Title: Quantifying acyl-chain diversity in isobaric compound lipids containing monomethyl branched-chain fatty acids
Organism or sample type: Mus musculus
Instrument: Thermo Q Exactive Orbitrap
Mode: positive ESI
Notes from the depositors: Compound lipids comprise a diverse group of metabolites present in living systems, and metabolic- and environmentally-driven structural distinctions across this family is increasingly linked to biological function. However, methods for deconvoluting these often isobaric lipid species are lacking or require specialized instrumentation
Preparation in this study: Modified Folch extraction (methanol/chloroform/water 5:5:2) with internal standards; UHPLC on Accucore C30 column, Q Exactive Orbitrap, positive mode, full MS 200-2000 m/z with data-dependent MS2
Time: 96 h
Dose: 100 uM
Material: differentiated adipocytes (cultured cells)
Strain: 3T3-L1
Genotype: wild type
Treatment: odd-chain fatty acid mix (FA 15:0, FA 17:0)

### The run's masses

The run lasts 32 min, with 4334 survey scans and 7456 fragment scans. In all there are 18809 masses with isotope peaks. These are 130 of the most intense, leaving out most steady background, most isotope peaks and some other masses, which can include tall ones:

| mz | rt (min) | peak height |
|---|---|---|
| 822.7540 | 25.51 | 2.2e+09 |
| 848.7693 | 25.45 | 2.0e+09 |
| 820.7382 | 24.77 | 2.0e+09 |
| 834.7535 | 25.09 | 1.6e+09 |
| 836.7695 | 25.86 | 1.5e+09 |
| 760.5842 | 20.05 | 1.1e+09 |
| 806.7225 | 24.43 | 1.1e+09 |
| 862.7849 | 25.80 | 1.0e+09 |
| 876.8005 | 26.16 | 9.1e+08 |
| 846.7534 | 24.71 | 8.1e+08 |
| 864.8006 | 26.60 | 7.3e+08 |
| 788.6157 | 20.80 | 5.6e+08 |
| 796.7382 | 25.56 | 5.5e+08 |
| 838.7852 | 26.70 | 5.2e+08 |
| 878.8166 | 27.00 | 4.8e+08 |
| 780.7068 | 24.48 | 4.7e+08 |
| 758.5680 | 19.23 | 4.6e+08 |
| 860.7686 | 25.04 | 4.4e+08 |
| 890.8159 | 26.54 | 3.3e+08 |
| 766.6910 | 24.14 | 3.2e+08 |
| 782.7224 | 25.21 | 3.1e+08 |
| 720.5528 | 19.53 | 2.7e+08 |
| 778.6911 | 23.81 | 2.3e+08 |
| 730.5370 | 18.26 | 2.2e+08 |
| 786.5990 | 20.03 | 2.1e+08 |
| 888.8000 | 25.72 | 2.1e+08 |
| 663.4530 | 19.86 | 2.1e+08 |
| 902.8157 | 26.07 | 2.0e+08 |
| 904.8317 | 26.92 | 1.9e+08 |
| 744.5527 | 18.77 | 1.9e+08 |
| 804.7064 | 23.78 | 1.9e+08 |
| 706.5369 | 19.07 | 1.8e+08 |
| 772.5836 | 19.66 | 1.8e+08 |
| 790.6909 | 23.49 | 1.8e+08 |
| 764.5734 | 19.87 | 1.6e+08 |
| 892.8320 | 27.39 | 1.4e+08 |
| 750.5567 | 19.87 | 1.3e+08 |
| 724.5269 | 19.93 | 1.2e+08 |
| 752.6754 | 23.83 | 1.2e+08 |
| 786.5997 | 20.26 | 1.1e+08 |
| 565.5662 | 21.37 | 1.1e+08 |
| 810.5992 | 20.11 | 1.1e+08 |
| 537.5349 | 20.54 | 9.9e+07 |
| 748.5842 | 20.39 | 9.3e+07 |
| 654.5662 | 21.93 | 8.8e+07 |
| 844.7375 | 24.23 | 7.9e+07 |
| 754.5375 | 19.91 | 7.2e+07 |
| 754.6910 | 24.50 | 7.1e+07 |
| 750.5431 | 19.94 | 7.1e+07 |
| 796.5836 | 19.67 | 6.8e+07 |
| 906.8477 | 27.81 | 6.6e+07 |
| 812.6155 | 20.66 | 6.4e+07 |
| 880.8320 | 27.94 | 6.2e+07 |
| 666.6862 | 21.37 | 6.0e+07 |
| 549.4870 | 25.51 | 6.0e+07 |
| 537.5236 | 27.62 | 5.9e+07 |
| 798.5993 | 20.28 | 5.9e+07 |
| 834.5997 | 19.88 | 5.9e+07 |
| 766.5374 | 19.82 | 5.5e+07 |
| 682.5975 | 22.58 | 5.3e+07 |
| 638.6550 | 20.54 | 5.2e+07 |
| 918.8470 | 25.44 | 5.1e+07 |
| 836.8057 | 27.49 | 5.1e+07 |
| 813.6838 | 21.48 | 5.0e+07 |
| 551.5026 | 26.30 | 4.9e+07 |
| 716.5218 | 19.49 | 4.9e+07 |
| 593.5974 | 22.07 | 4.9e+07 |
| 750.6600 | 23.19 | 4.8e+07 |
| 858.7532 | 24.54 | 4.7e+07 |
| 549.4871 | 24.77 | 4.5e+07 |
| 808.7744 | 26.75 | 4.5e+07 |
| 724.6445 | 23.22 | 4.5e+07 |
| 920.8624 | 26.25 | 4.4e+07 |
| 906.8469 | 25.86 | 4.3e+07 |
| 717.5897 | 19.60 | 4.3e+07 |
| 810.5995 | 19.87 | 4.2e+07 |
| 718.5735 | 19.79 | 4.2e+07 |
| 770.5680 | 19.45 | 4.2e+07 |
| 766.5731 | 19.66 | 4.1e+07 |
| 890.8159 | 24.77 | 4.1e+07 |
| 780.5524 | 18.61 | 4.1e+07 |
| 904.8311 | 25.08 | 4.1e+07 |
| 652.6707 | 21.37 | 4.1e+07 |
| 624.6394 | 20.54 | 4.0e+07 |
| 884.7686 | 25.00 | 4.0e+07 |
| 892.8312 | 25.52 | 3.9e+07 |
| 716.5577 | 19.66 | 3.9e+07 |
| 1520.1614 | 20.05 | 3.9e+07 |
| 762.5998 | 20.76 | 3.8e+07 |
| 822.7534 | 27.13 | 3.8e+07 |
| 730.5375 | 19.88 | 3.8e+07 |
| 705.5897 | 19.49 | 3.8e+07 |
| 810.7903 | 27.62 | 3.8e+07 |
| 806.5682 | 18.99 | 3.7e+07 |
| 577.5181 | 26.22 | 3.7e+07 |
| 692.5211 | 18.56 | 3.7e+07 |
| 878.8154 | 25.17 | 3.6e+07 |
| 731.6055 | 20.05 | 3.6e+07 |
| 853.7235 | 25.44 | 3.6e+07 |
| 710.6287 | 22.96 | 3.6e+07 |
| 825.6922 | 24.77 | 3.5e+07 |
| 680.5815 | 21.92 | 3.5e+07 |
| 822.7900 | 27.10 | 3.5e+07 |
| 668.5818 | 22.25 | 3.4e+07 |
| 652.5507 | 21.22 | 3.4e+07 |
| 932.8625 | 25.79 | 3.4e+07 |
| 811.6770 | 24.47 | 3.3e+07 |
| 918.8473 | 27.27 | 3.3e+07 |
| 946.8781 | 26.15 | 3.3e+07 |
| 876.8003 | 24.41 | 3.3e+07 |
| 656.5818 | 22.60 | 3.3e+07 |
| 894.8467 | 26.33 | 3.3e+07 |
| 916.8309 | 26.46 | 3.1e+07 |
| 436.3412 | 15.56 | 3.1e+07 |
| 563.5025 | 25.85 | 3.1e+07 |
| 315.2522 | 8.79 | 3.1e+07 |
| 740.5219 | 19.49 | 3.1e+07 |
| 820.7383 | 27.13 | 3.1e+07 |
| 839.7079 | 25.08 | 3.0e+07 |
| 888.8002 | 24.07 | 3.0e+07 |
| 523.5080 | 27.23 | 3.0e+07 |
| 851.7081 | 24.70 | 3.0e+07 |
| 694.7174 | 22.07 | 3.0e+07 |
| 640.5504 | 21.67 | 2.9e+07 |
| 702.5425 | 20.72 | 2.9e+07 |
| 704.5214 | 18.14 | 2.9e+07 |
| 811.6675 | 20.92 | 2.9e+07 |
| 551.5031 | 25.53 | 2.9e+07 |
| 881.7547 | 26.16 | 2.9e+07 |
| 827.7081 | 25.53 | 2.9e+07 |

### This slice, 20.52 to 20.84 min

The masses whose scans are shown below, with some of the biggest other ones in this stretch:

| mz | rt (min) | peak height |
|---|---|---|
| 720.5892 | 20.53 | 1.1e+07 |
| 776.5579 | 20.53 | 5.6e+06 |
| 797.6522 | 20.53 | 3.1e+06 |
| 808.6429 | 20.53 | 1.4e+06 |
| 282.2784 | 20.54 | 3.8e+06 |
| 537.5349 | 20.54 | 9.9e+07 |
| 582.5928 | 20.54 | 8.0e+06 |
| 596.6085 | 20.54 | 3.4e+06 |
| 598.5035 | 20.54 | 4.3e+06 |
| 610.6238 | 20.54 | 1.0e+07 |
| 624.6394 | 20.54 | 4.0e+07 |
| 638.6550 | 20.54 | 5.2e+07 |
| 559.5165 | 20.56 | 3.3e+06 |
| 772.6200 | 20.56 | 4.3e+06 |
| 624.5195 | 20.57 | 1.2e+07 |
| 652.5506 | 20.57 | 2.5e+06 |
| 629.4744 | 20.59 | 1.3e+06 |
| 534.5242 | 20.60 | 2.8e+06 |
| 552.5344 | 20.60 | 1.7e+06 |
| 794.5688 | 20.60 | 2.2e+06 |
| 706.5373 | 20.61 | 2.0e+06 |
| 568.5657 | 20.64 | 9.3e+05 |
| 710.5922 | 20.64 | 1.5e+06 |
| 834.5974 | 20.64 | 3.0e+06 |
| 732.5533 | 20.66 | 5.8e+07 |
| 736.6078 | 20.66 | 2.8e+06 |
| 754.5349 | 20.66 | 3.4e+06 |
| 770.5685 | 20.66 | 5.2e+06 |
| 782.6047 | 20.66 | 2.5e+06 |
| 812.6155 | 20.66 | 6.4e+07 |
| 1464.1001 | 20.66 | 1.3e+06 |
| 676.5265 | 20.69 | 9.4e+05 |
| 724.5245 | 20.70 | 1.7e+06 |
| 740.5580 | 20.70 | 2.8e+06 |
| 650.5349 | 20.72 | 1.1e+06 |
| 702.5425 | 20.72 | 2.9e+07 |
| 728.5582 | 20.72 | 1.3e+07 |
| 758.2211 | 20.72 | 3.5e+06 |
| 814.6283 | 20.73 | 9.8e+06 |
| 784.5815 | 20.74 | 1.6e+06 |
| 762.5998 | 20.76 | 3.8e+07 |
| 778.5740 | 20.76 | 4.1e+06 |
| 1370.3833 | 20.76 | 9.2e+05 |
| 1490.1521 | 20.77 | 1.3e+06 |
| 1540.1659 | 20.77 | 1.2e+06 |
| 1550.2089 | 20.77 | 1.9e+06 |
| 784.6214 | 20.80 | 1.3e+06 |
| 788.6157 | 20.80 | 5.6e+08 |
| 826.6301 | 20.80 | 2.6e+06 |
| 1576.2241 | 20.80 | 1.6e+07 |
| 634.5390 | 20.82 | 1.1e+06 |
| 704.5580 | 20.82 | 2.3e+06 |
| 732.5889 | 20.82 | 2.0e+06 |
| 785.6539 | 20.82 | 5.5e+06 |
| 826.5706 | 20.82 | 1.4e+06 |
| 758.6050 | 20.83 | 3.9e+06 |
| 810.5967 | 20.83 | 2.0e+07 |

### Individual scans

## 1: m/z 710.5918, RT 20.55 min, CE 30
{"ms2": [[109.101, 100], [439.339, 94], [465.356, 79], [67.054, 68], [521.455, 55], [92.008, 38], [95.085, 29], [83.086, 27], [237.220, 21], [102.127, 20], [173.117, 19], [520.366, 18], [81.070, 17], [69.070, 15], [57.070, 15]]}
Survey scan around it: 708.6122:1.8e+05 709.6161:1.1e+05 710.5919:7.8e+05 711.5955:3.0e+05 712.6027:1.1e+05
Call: Ion formula C42H80NO7+; adduct and structure open. (p = 0.98). Class: Glycerolipids.
Assigned peaks:
- 57.070: C4H9+
- 67.054: C5H7+
- 69.070: C5H9+
- 81.070: C6H9+
- 83.086: C6H11+
- 95.085: C7H11+
- 109.101: C8H13+
- 173.117: C9H17O3+
- 237.220: C16H29O+
- 439.339: C26H47O5+
- 465.356: C28H49O5+
- 521.455: C33H61O4+

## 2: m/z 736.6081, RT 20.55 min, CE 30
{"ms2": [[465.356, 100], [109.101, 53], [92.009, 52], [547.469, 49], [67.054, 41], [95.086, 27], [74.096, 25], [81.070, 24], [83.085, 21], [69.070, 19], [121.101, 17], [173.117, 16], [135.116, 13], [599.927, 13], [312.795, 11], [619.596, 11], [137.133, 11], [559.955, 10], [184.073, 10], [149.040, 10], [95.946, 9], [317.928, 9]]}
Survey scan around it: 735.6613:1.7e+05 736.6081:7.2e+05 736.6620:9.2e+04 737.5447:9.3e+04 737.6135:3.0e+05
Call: Ion formula C44H82NO7+; adduct and structure open. (p = 0.93). Class: Glycerolipids.
Assigned peaks:
- 67.054: C5H7+
- 69.070: C5H9+
- 81.070: C6H9+
- 83.085: C6H11+
- 95.086: C7H11+
- 109.101: C8H13+
- 121.101: C9H13+
- 135.116: C10H15+
- 173.117: C9H17O3+
- 465.356: C28H49O5+
- 547.469: C35H63O4+

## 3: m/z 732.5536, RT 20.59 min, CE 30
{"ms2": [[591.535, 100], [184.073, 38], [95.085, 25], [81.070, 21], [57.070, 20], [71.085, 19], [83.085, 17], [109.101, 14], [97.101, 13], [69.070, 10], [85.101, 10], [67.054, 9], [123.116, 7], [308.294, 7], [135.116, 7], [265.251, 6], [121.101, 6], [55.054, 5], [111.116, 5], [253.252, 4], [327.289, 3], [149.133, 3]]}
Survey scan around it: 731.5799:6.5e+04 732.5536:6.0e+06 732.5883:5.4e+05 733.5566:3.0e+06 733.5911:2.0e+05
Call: Ion formula C40H79NO8P+; adduct and structure open. (p = 1.00). Class: Glycerophospholipids.
Assigned peaks:
- 55.054: C4H7+
- 57.070: C4H9+
- 67.054: C5H7+
- 69.070: C5H9+
- 71.085: C5H11+
- 81.070: C6H9+
- 83.085: C6H11+
- 85.101: C6H13+
- 95.085: C7H11+
- 97.101: C7H13+
- 109.101: C8H13+
- 111.116: C8H15+
- 121.101: C9H13+
- 123.116: C9H15+
- 135.116: C10H15+
- 184.073: C5H15NO4P+
- 265.251: C18H33O+
- 308.294: C20H38NO+
- 591.535: C38H71O4+

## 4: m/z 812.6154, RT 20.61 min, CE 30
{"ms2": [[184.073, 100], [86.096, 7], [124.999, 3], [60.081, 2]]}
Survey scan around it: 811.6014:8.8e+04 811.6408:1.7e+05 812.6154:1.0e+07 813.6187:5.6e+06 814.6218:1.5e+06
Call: Lipid PC 38:3 (C46H86NO8P, [M+H]+); chains and positions are not fixed. (p = 0.98).
Assigned peaks:
- 86.096: C5H12N+
- 184.073: C5H15NO4P+

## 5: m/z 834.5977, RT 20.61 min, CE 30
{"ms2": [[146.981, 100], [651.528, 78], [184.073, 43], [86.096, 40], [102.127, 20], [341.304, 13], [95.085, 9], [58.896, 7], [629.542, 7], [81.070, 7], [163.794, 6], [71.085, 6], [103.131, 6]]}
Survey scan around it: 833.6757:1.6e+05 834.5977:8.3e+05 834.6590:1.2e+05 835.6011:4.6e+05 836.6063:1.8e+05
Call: Appears at about the same time as scan 4, and together they fit one molecule, C46H86NO8P, as [M+H]+ there and [M+Na]+ here. That would make the ion C46H86NNaO8P+.
Assigned peaks:
- 71.085: C5H11+
- 81.070: C6H9+
- 86.096: C5H12N+
- 95.085: C7H11+
- 102.127: C6H16N+
- 146.981: C2H5NaO4P+
- 341.304: C21H41O3+

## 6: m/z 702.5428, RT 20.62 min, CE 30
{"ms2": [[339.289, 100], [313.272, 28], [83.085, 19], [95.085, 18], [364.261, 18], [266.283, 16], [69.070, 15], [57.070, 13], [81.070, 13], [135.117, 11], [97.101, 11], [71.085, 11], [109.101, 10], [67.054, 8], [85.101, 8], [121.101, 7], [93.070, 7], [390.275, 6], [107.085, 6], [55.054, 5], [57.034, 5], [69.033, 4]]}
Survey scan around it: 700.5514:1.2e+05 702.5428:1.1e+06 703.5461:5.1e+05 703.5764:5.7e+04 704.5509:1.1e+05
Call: Ion formula C39H77NO7P+; adduct and structure open. (p = 1.00).
Assigned peaks:
- 55.054: C4H7+
- 57.034: C3H5O+
- 57.070: C4H9+
- 67.054: C5H7+
- 69.070: C5H9+
- 71.085: C5H11+
- 81.070: C6H9+
- 83.085: C6H11+
- 85.101: C6H13+
- 93.070: C7H9+
- 95.085: C7H11+
- 97.101: C7H13+
- 107.085: C8H11+
- 109.101: C8H13+
- 121.101: C9H13+
- 135.117: C10H15+
- 266.283: C18H36N+
- 313.272: C19H37O3+
- 339.289: C21H39O3+
- 364.261: C18H39NO4P+
- 390.275: C20H41NO4P+

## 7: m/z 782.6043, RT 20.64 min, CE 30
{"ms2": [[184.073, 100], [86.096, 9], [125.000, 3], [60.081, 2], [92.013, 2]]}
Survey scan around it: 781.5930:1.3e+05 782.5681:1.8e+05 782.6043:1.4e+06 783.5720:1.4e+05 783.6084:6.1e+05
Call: Ion formula probably C45H85NO7P+. (p = 0.85).
Assigned peaks:
- 86.096: C5H12N+
- 184.073: C5H15NO4P+

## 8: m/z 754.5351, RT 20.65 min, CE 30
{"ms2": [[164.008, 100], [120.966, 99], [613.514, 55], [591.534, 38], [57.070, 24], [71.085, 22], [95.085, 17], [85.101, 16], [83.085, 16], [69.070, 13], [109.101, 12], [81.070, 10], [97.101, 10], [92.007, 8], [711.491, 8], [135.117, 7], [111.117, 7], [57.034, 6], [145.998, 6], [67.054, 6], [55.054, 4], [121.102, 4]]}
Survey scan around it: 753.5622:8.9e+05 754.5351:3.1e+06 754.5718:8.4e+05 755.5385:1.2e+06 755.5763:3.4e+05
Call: Appears at about the same time as scan 3, and together they fit one molecule, C40H78NO8P, as [M+H]+ there and [M+Na]+ here. That would make the ion C40H78NNaO8P+.
Assigned peaks:
- 55.054: C4H7+
- 57.034: C3H5O+
- 57.070: C4H9+
- 67.054: C5H7+
- 69.070: C5H9+
- 71.085: C5H11+
- 81.070: C6H9+
- 83.085: C6H11+
- 85.101: C6H13+
- 95.085: C7H11+
- 97.101: C7H13+
- 109.101: C8H13+
- 111.117: C8H15+
- 121.102: C9H13+
- 135.117: C10H15+
- 145.998: C2H6NNaO3P+
- 164.008: C2H8NNaO4P+
- 591.534: C38H71O4+
- 613.514: C38H70NaO4+
- 711.491: C38H73NaO8P+ (C2H5N lost)

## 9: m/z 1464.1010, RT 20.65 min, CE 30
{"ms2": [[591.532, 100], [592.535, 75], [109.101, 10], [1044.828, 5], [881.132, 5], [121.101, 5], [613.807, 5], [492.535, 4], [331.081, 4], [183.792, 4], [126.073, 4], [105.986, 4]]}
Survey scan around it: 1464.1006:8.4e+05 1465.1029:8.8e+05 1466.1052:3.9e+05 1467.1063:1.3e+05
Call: Comes out with scan 3, and together they fit one molecule, C40H78NO8P, as [M+H]+ there and [2M+H]+ here. So this ion is probably C80H157N2O16P2+.

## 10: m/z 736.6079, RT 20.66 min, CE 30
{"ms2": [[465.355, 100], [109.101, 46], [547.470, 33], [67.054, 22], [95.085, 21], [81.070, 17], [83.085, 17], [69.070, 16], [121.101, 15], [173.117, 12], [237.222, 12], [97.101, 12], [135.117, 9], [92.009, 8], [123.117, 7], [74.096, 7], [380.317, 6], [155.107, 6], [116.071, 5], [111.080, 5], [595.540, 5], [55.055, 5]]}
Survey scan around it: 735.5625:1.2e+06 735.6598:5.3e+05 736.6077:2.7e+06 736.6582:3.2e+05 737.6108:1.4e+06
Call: Ion formula probably C44H82NO7+.
Assigned peaks:
- 55.055: C4H7+
- 67.054: C5H7+
- 69.070: C5H9+
- 81.070: C6H9+
- 83.085: C6H11+
- 95.085: C7H11+
- 97.101: C7H13+
- 109.101: C8H13+
- 111.080: C7H11O+
- 121.101: C9H13+
- 123.117: C9H15+
- 135.117: C10H15+
- 155.107: C9H15O2+
- 173.117: C9H17O3+
- 237.222: C16H29O+
- 465.355: C28H49O5+
- 547.470: C35H63O4+

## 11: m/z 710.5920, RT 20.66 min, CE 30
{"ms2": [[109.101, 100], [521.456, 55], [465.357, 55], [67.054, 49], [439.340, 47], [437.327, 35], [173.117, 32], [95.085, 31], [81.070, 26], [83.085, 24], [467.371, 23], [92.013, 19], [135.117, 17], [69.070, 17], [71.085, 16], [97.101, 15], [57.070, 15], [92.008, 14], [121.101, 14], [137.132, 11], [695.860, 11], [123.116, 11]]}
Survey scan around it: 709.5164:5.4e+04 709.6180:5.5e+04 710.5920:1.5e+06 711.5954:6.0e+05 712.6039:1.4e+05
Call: Ion formula C42H80NO7+; adduct and structure open. (p = 0.98). Class: Glycerolipids.
Assigned peaks:
- 57.070: C4H9+
- 67.054: C5H7+
- 69.070: C5H9+
- 71.085: C5H11+
- 81.070: C6H9+
- 83.085: C6H11+
- 95.085: C7H11+
- 97.101: C7H13+
- 109.101: C8H13+
- 121.101: C9H13+
- 123.116: C9H15+
- 135.117: C10H15+
- 137.132: C10H17+
- 173.117: C9H17O3+
- 439.340: C26H47O5+
- 465.357: C28H49O5+
- 467.371: C28H51O5+
- 521.456: C33H61O4+

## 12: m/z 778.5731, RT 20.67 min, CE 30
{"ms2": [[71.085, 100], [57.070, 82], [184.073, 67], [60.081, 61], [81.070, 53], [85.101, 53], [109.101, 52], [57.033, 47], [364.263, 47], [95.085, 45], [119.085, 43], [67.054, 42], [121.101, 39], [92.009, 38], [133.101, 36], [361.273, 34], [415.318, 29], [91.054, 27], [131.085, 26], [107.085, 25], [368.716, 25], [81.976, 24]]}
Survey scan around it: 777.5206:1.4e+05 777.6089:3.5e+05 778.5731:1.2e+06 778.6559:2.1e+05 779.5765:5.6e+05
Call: Ion formula probably C45H81NO7P+. (p = 0.51).
Assigned peaks:
- 57.033: C3H5O+
- 57.070: C4H9+
- 60.081: C3H10N+
- 67.054: C5H7+
- 71.085: C5H11+
- 81.070: C6H9+
- 85.101: C6H13+
- 91.054: C7H7+
- 95.085: C7H11+
- 107.085: C8H11+
- 109.101: C8H13+
- 119.085: C9H11+
- 121.101: C9H13+
- 131.085: C10H11+
- 133.101: C10H13+
- 184.073: C5H15NO4P+
- 361.273: C23H37O3+
- 364.263: C25H34NO+
- 415.318: C27H43O3+

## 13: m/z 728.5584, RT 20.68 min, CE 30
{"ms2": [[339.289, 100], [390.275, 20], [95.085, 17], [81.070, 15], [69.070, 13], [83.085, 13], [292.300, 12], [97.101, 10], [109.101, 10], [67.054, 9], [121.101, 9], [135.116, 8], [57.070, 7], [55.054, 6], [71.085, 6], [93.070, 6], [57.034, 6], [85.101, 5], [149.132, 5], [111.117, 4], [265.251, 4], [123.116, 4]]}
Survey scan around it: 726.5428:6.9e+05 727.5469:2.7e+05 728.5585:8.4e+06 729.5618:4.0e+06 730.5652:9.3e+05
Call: Ion formula C41H79NO7P+; adduct and structure open. (p = 1.00).
Assigned peaks:
- 55.054: C4H7+
- 57.034: C3H5O+
- 57.070: C4H9+
- 67.054: C5H7+
- 69.070: C5H9+
- 71.085: C5H11+
- 81.070: C6H9+
- 83.085: C6H11+
- 85.101: C6H13+
- 93.070: C7H9+
- 95.085: C7H11+
- 97.101: C7H13+
- 109.101: C8H13+
- 111.117: C8H15+
- 121.101: C9H13+
- 135.116: C10H15+
- 149.132: C11H17+
- 292.300: C20H38N+
- 339.289: C21H39O3+
- 390.275: C20H41NO4P+

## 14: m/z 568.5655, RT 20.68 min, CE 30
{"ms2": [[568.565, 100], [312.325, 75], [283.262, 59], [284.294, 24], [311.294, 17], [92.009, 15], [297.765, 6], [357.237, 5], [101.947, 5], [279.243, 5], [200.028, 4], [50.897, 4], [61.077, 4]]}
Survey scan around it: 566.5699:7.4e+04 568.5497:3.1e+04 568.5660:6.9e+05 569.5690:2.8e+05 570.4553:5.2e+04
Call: Ion formula C36H74NO3+; adduct and structure open. (p = 1.00).
Assigned peaks:
- 283.262: C18H35O2+
- 284.294: C18H38NO+
- 311.294: C20H39O2+
- 312.325: C20H42NO+
- 568.565: C36H74NO3+ precursor

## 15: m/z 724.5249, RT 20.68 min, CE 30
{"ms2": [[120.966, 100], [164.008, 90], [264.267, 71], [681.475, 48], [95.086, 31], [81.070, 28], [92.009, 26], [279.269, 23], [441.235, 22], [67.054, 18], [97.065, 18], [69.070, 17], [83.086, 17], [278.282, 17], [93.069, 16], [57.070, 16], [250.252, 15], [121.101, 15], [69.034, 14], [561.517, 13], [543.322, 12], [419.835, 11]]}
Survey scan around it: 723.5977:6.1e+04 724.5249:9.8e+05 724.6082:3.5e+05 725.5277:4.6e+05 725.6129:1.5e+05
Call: Ion formula C39H76NNaO7P+; adduct and structure open. (p = 0.94). Class: Glycerophospholipids.
Assigned peaks:
- 57.070: C4H9+
- 67.054: C5H7+
- 69.034: C4H5O+
- 69.070: C5H9+
- 81.070: C6H9+
- 83.086: C6H11+
- 93.069: C7H9+
- 95.086: C7H11+
- 97.065: C6H9O+
- 121.101: C9H13+
- 164.008: C2H8NNaO4P+
- 250.252: C17H32N+
- 441.235: C21H39NaO6P+

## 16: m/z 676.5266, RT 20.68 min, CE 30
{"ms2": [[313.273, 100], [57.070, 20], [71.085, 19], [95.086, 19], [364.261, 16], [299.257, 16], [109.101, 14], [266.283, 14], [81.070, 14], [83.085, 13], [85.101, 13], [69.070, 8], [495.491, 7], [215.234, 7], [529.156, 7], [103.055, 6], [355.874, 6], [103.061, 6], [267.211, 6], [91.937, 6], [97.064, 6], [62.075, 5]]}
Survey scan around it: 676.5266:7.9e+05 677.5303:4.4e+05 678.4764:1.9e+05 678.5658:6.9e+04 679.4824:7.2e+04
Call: Likely formula C37H74NO7P ([M+H]+, ion C37H75NO7P+). (p = 0.95). Class: Glycerophospholipids.
Assigned peaks:
- 57.070: C4H9+
- 69.070: C5H9+
- 71.085: C5H11+
- 81.070: C6H9+
- 83.085: C6H11+
- 85.101: C6H13+
- 95.086: C7H11+
- 97.064: C6H9O+
- 109.101: C8H13+
- 266.283: C18H36N+
- 267.211: C20H27+
- 299.257: C18H35O3+
- 313.273: C19H37O3+
- 364.261: C18H39NO4P+
- 495.491: C36H63+

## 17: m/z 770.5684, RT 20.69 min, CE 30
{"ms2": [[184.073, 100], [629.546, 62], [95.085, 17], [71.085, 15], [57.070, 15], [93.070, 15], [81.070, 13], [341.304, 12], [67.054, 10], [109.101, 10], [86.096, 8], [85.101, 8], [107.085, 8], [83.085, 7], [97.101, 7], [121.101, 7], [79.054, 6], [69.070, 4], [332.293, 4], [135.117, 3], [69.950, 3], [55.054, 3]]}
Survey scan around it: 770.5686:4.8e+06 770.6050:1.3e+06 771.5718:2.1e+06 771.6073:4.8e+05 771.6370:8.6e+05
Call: Ion formula C43H81NO8P+; adduct and structure open. (p = 0.99). Class: Glycerophospholipids.
Assigned peaks:
- 57.070: C4H9+
- 67.054: C5H7+
- 69.070: C5H9+
- 71.085: C5H11+
- 79.054: C6H7+
- 81.070: C6H9+
- 83.085: C6H11+
- 85.101: C6H13+
- 86.096: C5H12N+
- 93.070: C7H9+
- 95.085: C7H11+
- 97.101: C7H13+
- 107.085: C8H11+
- 109.101: C8H13+
- 121.101: C9H13+
- 184.073: C5H15NO4P+
- 332.293: C22H38NO+
- 341.304: C21H41O3+

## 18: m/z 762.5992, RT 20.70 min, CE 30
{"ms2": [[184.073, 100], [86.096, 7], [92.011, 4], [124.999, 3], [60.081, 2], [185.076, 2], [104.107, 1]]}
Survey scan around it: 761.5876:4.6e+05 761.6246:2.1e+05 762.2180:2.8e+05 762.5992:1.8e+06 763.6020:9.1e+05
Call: Fragments are those of a phosphatidylcholine. Mass fits PC 34:0, C42H84NO8P, as [M+H]+. Sum composition; the individual chains are not resolved.
Assigned peaks:
- 86.096: C5H12N+
- 184.073: C5H15NO4P+

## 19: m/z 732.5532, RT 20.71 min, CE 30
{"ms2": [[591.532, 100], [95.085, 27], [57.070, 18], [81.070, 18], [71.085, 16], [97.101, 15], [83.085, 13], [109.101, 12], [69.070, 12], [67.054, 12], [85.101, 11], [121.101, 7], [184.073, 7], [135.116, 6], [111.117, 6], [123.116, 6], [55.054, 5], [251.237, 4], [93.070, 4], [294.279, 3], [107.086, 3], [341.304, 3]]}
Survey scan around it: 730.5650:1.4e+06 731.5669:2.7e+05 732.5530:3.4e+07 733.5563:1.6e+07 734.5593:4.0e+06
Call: Elutes with scan 8, and together they fit one molecule, C40H78NO8P, as [M+Na]+ there and [M+H]+ here. The ion is then C40H79NO8P+.
Assigned peaks:
- 55.054: C4H7+
- 57.070: C4H9+
- 67.054: C5H7+
- 69.070: C5H9+
- 71.085: C5H11+
- 81.070: C6H9+
- 83.085: C6H11+
- 85.101: C6H13+
- 95.085: C7H11+
- 97.101: C7H13+
- 109.101: C8H13+
- 111.117: C8H15+
- 121.101: C9H13+
- 123.116: C9H15+
- 135.116: C10H15+
- 184.073: C5H15NO4P+
- 251.237: C17H31O+
- 591.532: C38H71O4+

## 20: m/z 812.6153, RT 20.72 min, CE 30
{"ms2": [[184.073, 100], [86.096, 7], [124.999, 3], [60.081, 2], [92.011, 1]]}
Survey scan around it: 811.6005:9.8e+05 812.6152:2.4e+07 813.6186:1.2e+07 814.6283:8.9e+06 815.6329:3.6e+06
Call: Level 3: PC 38:3 | C46H86NO8P | [M+H]+. Only the total of carbons and double bonds is known.
Assigned peaks:
- 86.096: C5H12N+
- 184.073: C5H15NO4P+

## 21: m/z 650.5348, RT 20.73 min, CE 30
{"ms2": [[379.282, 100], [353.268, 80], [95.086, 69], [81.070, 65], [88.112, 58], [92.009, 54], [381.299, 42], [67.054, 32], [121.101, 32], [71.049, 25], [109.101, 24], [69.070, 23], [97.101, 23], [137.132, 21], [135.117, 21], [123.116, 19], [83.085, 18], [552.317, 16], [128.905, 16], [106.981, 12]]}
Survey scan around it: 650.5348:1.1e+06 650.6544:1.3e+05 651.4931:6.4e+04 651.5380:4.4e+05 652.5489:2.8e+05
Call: Ion formula C39H72NO6+; adduct and structure open. (p = 0.96). Class: Glycerolipids.
Assigned peaks:
- 67.054: C5H7+
- 69.070: C5H9+
- 71.049: C4H7O+
- 81.070: C6H9+
- 83.085: C6H11+
- 95.086: C7H11+
- 97.101: C7H13+
- 109.101: C8H13+
- 121.101: C9H13+
- 123.116: C9H15+
- 135.117: C10H15+
- 137.132: C10H17+
- 353.268: C21H37O4+
- 379.282: C23H39O4+
- 381.299: C23H41O4+

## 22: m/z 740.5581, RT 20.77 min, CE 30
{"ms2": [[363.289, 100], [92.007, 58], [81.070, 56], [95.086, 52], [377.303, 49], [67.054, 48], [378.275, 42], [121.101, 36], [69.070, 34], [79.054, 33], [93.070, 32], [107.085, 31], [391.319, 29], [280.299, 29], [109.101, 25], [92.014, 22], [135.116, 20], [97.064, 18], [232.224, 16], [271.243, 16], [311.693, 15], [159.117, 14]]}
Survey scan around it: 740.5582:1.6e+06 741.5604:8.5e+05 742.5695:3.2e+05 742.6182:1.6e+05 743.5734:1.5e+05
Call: Ion formula C42H79NO7P+; adduct and structure open. (p = 0.99). Class: Glycerophospholipids.
Assigned peaks:
- 67.054: C5H7+
- 69.070: C5H9+
- 79.054: C6H7+
- 81.070: C6H9+
- 93.070: C7H9+
- 95.086: C7H11+
- 97.064: C6H9O+
- 107.085: C8H11+
- 109.101: C8H13+
- 121.101: C9H13+
- 135.116: C10H15+
- 159.117: C12H15+
- 280.299: C19H38N+
- 363.289: C23H39O3+
- 377.303: C24H41O3+
- 378.275: C19H41NO4P+
- 391.319: C25H43O3+

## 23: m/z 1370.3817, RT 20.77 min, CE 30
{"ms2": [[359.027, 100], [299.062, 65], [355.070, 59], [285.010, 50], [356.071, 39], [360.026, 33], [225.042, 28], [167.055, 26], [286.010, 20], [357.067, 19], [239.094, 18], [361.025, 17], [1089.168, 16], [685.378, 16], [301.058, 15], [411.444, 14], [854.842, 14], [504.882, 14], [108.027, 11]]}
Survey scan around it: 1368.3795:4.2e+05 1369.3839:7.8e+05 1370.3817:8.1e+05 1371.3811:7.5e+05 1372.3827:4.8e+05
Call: Reads as siloxane background ion. (p = 0.95)

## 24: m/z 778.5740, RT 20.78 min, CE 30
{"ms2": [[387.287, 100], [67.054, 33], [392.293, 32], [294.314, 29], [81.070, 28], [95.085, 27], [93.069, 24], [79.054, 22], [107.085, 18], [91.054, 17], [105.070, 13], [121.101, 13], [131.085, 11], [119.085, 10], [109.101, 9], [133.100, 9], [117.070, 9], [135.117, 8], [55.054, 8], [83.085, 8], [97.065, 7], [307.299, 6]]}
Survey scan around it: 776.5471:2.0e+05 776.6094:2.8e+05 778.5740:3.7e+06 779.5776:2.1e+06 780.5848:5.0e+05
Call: Ion formula C45H81NO7P+; adduct and structure open. (p = 1.00). Class: Glycerophospholipids.
Assigned peaks:
- 55.054: C4H7+
- 67.054: C5H7+
- 79.054: C6H7+
- 81.070: C6H9+
- 83.085: C6H11+
- 91.054: C7H7+
- 93.069: C7H9+
- 95.085: C7H11+
- 97.065: C6H9O+
- 105.070: C8H9+
- 107.085: C8H11+
- 109.101: C8H13+
- 117.070: C9H9+
- 119.085: C9H11+
- 121.101: C9H13+
- 131.085: C10H11+
- 133.100: C10H13+
- 135.117: C10H15+
- 294.314: C20H40N+
- 307.299: C21H39O+
- 392.293: C27H38NO+

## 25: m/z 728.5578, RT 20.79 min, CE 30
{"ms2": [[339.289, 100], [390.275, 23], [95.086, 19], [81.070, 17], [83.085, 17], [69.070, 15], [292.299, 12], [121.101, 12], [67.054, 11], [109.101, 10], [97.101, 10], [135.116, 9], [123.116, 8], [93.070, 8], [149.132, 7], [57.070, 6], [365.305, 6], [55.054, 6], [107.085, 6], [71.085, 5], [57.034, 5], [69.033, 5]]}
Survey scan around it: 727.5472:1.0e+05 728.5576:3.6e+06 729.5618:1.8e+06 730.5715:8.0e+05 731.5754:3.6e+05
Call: Ion formula C41H79NO7P+; adduct and structure open. (p = 1.00).
Assigned peaks:
- 55.054: C4H7+
- 57.034: C3H5O+
- 57.070: C4H9+
- 67.054: C5H7+
- 69.033: C4H5O+
- 69.070: C5H9+
- 71.085: C5H11+
- 81.070: C6H9+
- 83.085: C6H11+
- 93.070: C7H9+
- 95.086: C7H11+
- 97.101: C7H13+
- 107.085: C8H11+
- 109.101: C8H13+
- 121.101: C9H13+
- 123.116: C9H15+
- 135.116: C10H15+
- 149.132: C11H17+
- 292.299: C20H38N+
- 339.289: C21H39O3+
- 365.305: C23H41O3+
- 390.275: C20H41NO4P+

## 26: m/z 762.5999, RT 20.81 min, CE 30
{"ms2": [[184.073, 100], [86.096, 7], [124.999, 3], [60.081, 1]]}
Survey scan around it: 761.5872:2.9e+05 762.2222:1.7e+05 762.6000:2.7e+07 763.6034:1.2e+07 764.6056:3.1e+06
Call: Lipid PC 34:0 (C42H84NO8P, [M+H]+); chains and positions are not fixed. (p = 0.94).
Assigned peaks:
- 86.096: C5H12N+
- 184.073: C5H15NO4P+

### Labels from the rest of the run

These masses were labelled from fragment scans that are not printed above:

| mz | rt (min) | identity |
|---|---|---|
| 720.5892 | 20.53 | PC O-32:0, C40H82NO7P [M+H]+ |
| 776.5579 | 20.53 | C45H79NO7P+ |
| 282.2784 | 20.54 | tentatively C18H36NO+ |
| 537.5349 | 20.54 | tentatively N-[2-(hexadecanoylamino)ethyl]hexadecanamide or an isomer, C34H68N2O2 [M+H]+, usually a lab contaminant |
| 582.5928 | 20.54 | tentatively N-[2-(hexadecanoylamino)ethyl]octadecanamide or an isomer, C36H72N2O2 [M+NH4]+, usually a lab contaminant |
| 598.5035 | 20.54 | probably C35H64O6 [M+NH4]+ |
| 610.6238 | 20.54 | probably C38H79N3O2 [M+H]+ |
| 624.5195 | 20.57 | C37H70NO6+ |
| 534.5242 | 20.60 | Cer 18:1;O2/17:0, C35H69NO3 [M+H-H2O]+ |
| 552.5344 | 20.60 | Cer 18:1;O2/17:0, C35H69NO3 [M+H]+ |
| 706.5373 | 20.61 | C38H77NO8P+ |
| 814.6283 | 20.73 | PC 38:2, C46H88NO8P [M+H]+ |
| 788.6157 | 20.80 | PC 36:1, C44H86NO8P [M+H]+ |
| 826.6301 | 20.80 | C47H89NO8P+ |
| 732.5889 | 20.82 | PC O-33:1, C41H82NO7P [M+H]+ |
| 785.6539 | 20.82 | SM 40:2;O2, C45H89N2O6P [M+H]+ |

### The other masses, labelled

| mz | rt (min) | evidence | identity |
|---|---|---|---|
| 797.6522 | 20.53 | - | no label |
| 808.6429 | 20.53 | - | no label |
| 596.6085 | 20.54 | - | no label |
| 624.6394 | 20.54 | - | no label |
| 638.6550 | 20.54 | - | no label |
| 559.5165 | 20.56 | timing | probably [M+Na]+ of the molecule that gives 537.5349 (tentatively N-[2-(hexadecanoylamino)ethyl]hexadecanamide or an isomer), usually a lab contaminant |
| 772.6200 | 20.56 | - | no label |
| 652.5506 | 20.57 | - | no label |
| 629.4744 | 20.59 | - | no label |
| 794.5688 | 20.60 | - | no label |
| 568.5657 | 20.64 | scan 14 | C36H74NO3+ |
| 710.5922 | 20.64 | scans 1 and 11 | C42H80NO7+ |
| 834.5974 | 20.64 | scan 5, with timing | probably [M+Na]+ of the molecule that gives 812.6155 (PC 38:3) |
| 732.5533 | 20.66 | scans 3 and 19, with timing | probably [M+H]+ of the molecule that gives 754.5349 (C40H78NO8P) |
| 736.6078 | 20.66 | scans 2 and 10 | C44H82NO7+ |
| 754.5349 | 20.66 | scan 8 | probably C40H78NO8P [M+Na]+ |
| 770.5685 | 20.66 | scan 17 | C43H81NO8P+ |
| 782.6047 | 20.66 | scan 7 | tentatively C45H85NO7P+ |
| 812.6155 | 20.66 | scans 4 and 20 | PC 38:3, C46H86NO8P [M+H]+ |
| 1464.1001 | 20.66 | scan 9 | tentatively C80H157N2O16P2+ (the spectrum may be mixed) |
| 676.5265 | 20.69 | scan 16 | probably C37H74NO7P [M+H]+ |
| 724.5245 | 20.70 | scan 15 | C39H76NNaO7P+ |
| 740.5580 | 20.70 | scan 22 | C42H79NO7P+ |
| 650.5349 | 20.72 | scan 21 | C39H72NO6+ |
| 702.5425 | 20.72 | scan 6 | C39H77NO7P+ |
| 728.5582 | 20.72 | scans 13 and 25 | C41H79NO7P+ |
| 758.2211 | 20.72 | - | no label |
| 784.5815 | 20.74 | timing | probably [M+Na]+ of the molecule that gives 762.5998 (PC 34:0) |
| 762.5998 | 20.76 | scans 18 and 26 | PC 34:0, C42H84NO8P [M+H]+ |
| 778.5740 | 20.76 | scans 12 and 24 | tentatively C45H81NO7P+ |
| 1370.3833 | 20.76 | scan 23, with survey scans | probably an isotope peak of 1369.3839 |
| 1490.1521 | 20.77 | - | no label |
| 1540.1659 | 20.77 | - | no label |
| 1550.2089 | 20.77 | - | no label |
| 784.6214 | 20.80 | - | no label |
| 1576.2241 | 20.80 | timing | probably [2M+H]+ of the molecule that gives 788.6157 (PC 36:1) |
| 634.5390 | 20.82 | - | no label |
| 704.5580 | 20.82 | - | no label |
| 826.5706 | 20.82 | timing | probably [M+K]+ of the molecule that gives 788.6157 (PC 36:1) |
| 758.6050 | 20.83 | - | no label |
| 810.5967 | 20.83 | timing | probably [M+Na]+ of the molecule that gives 788.6157 (PC 36:1) |

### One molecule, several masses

- At 20.54 min, 2 masses probably come from one molecule, tentatively N-[2-(hexadecanoylamino)ethyl]hexadecanamide or an isomer (C34H68N2O2), usually a lab contaminant: 537.5349 [M+H]+ and 559.5165 [M+Na]+.
- At 20.66 min, 2 masses probably come from one molecule, PC 38:3 (C46H86NO8P): 812.6155 [M+H]+ and 834.5974 [M+Na]+.
- At 20.66 min, 2 masses probably come from one molecule, C40H78NO8P: 754.5349 [M+Na]+ and 732.5533 [M+H]+.
- At 20.76 min, 2 masses probably come from one molecule, PC 34:0 (C42H84NO8P): 762.5998 [M+H]+ and 784.5815 [M+Na]+.
- At 20.80 min, 4 masses probably come from one molecule, PC 36:1 (C44H86NO8P): 788.6157 [M+H]+, 810.5967 [M+Na]+, 826.5706 [M+K]+ and 1576.2241 [2M+H]+.